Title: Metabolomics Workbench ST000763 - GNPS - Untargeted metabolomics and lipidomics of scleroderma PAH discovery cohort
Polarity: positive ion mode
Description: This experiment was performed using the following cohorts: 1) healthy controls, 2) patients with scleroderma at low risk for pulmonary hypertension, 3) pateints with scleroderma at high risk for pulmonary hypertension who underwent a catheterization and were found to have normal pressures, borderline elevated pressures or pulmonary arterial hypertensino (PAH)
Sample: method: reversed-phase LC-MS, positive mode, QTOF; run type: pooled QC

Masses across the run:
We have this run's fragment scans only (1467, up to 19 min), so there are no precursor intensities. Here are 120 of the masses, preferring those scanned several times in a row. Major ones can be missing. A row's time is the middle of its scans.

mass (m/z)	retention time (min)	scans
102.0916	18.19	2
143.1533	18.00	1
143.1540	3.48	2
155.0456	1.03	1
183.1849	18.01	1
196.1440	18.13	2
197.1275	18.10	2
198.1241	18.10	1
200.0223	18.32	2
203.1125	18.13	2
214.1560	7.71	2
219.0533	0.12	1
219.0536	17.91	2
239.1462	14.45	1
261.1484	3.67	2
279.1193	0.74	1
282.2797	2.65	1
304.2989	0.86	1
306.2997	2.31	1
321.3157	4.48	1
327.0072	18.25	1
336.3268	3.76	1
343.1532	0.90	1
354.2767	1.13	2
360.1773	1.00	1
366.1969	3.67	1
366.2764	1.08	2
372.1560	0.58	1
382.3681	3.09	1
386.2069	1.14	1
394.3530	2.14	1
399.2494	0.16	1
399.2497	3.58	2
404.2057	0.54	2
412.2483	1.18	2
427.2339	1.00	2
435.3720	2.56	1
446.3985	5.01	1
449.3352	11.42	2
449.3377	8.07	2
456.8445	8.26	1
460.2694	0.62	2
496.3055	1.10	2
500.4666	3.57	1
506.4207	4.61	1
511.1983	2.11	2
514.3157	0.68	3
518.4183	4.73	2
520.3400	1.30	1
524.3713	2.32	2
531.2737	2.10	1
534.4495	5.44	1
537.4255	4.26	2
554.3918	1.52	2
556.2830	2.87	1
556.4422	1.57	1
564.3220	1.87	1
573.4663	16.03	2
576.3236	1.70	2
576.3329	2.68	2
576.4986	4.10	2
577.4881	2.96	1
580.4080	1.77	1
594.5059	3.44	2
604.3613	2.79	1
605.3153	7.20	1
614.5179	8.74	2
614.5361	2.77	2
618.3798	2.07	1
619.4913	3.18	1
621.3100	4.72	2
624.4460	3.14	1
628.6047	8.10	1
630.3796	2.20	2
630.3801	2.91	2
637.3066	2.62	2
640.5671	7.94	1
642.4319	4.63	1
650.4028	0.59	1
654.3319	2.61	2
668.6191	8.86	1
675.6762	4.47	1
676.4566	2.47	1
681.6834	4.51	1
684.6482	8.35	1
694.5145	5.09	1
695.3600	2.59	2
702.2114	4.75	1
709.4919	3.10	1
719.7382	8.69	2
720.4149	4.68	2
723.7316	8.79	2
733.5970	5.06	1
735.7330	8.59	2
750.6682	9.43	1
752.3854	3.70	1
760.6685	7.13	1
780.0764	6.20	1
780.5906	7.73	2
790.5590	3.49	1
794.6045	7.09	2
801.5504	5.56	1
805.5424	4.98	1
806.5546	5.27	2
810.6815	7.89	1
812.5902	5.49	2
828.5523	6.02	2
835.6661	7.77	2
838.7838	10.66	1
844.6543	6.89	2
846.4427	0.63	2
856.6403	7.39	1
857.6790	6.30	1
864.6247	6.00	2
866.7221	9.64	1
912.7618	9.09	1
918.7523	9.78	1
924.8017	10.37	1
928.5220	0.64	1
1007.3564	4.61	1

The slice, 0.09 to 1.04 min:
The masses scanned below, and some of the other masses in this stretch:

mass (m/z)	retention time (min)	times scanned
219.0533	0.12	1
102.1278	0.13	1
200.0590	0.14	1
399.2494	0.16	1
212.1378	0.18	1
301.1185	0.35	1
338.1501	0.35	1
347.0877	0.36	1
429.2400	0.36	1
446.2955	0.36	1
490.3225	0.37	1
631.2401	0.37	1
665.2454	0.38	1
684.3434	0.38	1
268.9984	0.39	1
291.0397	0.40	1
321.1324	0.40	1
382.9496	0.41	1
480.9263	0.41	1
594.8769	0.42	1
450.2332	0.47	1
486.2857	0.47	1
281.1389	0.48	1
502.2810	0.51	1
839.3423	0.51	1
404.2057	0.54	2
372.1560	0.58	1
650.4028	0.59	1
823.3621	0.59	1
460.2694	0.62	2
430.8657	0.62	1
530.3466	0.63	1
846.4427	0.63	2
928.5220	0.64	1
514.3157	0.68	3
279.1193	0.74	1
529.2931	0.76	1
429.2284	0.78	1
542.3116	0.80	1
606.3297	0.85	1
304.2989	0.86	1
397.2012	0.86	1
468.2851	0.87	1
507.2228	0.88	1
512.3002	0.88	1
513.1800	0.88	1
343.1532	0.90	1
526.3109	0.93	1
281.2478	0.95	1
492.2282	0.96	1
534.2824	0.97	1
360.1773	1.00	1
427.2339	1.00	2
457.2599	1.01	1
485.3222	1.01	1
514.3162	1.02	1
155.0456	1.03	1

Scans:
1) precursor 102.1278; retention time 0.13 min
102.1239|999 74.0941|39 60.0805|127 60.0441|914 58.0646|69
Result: Losses from the precursor: C3H6 to 60.0805. Small ions: 60.0805 C3H10N+, 58.0646 C3H8N+. No confident formula. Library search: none.

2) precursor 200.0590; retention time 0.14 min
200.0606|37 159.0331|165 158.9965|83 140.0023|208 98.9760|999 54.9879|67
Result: Likely calcium adduct ion: CaC7H14NO3+.

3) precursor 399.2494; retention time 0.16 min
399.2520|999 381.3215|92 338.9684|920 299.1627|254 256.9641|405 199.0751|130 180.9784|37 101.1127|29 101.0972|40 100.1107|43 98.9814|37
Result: Ion formula probably C18H40O7P+.

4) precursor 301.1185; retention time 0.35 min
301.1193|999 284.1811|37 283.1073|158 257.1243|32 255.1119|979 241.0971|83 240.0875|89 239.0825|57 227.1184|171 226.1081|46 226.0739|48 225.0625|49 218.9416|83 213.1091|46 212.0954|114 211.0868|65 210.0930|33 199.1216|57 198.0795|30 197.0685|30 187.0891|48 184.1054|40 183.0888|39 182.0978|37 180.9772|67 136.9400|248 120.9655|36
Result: Composition C16H17N2O4+; not identified further. A better scan would help confirm this.
Fragment ions: 211.0868 C13H11N2O+; 212.0954 C13H12N2O+•; 227.1184 C14H15N2O+; 239.0825 C14H11N2O2+; 241.0971 C14H13N2O2+; 255.1119 C15H15N2O2+; 283.1073 C16H15N2O3+; 301.1193 C16H17N2O4+ (precursor)

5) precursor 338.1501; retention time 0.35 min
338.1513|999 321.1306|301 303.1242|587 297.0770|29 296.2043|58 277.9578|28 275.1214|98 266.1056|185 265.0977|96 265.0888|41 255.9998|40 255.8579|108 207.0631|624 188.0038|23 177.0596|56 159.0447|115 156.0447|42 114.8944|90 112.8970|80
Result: Composition C19H20N3O3+; not identified further. A better scan would help confirm this.

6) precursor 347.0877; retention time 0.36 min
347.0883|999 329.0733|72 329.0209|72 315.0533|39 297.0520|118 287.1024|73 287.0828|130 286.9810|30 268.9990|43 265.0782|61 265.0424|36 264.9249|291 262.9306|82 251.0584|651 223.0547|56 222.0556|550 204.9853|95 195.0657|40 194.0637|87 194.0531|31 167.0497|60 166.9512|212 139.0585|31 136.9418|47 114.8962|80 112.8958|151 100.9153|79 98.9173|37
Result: Ion formula probably C16H15N2O7+.
Fragment ions: 167.0497 C12H7O+; 222.0556 C14H8NO2+; 251.0584 C15H9NO3+•; 297.0520 C15H9N2O5+; 347.0883 C16H15N2O7+ (precursor)
Structure candidates for C16H14N2O7 [M+H]+, most likely first: COC(=O)c1c(C)nc(CO)c(C(=O)O)c1-c1ccccc1[N+](=O)[O-] (0.21); COC(=O)c1c(C)nc(CO)c(C(=O)O)c1-c1cccc([N+](=O)[O-])c1 (in silico) (0.03); other (0.76)

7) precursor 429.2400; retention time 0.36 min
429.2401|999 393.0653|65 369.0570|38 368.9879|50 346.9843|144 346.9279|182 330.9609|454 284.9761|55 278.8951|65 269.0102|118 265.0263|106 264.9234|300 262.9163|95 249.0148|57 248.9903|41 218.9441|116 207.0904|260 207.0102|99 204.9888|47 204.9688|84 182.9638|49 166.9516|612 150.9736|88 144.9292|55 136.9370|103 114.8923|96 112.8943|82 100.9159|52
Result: Ion formula probably C25H29N6O+. A better scan would help confirm this.

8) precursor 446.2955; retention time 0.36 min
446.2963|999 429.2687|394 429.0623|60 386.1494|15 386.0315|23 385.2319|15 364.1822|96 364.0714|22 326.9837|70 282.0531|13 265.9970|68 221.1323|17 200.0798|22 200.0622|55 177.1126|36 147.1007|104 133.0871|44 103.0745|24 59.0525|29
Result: [M+NH4]+ of C19H40O10, probably nonaethylene glycol monomethyl ether, COCCOCCOCCOCCOCCOCCOCCOCCOCCO.

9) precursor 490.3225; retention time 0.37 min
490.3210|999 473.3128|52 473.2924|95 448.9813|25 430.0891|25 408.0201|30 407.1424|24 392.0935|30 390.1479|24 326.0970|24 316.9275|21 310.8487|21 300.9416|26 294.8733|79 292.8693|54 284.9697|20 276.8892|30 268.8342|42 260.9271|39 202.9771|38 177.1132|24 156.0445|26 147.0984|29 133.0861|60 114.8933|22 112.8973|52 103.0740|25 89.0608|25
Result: Ion formula probably C21H48NO11+.

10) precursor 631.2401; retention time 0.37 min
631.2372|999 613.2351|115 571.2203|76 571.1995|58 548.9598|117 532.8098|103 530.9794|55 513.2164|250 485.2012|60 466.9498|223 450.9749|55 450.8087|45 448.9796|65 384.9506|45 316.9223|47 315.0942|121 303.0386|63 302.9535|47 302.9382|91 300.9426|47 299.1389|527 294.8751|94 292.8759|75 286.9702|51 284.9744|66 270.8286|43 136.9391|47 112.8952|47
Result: Composition C33H35N4O9+; not identified further. A better scan would help confirm this.

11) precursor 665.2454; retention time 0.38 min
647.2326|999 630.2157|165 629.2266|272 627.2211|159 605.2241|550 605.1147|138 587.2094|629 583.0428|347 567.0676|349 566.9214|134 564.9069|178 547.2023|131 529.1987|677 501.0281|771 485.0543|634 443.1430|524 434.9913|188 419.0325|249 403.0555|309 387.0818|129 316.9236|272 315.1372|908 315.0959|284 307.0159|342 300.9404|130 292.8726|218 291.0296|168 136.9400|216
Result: Losses from the precursor: 2 H2O to 629.2266, C2H4O2 to 605.2241. No confident formula. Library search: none.

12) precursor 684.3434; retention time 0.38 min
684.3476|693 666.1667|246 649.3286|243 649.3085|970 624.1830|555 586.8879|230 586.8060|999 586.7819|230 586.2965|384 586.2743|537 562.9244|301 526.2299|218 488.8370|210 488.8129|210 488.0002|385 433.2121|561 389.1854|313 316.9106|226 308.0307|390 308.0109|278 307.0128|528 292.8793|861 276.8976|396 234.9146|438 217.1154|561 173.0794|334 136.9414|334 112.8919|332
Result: Composition C30H54NO16+; not identified further. A better scan would help confirm this.

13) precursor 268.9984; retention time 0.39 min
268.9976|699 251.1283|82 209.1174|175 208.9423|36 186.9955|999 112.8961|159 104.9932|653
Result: Likely salt cluster ion: C6H9O6Na4+.

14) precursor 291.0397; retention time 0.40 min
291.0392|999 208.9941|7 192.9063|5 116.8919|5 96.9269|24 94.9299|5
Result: Reads as inorganic or metal-containing ion.

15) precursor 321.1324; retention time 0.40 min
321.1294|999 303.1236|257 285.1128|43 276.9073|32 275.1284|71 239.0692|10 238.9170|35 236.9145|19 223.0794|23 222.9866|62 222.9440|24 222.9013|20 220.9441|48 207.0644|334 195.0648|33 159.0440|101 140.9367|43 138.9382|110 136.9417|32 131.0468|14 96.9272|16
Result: Losses from the precursor: H2O to 303.1236, 2 H2O to 285.1128, CH2O2 to 275.1284. No confident formula. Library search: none.

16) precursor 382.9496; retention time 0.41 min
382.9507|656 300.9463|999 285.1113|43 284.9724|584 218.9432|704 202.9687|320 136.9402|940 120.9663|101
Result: Reads as inorganic or metal-containing ion.

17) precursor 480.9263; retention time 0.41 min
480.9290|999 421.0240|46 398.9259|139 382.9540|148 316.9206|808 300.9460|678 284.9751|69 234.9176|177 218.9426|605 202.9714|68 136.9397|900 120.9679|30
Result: Reads as inorganic or metal-containing ion.

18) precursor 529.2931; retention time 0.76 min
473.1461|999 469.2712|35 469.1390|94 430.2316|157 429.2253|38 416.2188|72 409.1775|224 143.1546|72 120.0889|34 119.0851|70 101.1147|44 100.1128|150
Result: Small ions: 143.1546 C8H19N2+, 119.0851 C9H11+, 100.1128 C6H14N+. No confident formula. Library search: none.

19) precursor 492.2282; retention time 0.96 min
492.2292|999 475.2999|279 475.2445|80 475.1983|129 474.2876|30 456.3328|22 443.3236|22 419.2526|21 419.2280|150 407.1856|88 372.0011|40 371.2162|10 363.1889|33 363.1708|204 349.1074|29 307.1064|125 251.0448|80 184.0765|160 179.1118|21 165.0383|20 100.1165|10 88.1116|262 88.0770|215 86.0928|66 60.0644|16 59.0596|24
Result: Small ions: 88.1116 C5H14N+, 59.0596 C2H7N2+. No confident formula. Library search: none.

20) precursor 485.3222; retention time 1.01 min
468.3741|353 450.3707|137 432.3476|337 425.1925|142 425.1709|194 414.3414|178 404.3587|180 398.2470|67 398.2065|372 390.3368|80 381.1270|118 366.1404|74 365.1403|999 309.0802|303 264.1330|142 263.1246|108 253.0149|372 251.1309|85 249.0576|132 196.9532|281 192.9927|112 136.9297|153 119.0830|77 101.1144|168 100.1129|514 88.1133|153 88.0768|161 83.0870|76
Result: Small ions: 100.1129 C6H14N+, 88.0768 C4H10NO+. No confident formula. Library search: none.

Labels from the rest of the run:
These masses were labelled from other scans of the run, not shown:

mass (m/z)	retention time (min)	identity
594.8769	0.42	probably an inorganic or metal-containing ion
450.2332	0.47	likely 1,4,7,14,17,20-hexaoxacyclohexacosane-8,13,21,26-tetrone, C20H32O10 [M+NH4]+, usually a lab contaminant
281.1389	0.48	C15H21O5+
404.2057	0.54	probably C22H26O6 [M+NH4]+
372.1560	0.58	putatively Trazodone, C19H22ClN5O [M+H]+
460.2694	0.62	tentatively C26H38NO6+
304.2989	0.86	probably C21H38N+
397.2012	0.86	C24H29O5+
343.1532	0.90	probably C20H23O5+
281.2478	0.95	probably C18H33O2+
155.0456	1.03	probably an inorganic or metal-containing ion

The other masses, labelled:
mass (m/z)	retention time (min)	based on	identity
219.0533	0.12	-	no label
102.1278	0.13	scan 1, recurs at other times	no label (perhaps background, or a peak's tail)
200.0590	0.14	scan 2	probably a calcium adduct ion
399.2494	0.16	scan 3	tentatively C18H40O7P+
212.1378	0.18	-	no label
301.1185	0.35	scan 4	probably C16H17N2O4+
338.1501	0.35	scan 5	probably C19H20N3O3+
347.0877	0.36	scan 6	tentatively C16H15N2O7+
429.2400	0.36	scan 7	tentatively C25H29N6O+
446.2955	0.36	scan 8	likely nonaethylene glycol monomethyl ether, C19H40O10 [M+NH4]+, usually a lab contaminant
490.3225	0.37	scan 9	tentatively C21H48NO11+
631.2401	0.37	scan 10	probably C33H35N4O9+
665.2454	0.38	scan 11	no label
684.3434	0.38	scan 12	probably C30H54NO16+
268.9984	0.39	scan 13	probably a salt cluster ion
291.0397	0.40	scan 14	probably an inorganic or metal-containing ion
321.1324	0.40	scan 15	no label
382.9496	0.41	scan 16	probably an inorganic or metal-containing ion
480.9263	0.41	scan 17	probably an inorganic or metal-containing ion
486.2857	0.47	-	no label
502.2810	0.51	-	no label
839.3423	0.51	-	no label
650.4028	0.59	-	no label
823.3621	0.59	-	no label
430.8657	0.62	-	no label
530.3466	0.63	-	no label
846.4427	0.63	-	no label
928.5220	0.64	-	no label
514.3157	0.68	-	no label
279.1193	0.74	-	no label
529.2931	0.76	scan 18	no label
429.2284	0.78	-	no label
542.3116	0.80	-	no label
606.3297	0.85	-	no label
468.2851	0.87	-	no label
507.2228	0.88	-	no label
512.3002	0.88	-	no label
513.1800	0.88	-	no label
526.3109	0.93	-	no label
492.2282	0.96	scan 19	no label
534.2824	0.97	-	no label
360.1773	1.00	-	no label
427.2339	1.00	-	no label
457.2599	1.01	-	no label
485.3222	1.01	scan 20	no label
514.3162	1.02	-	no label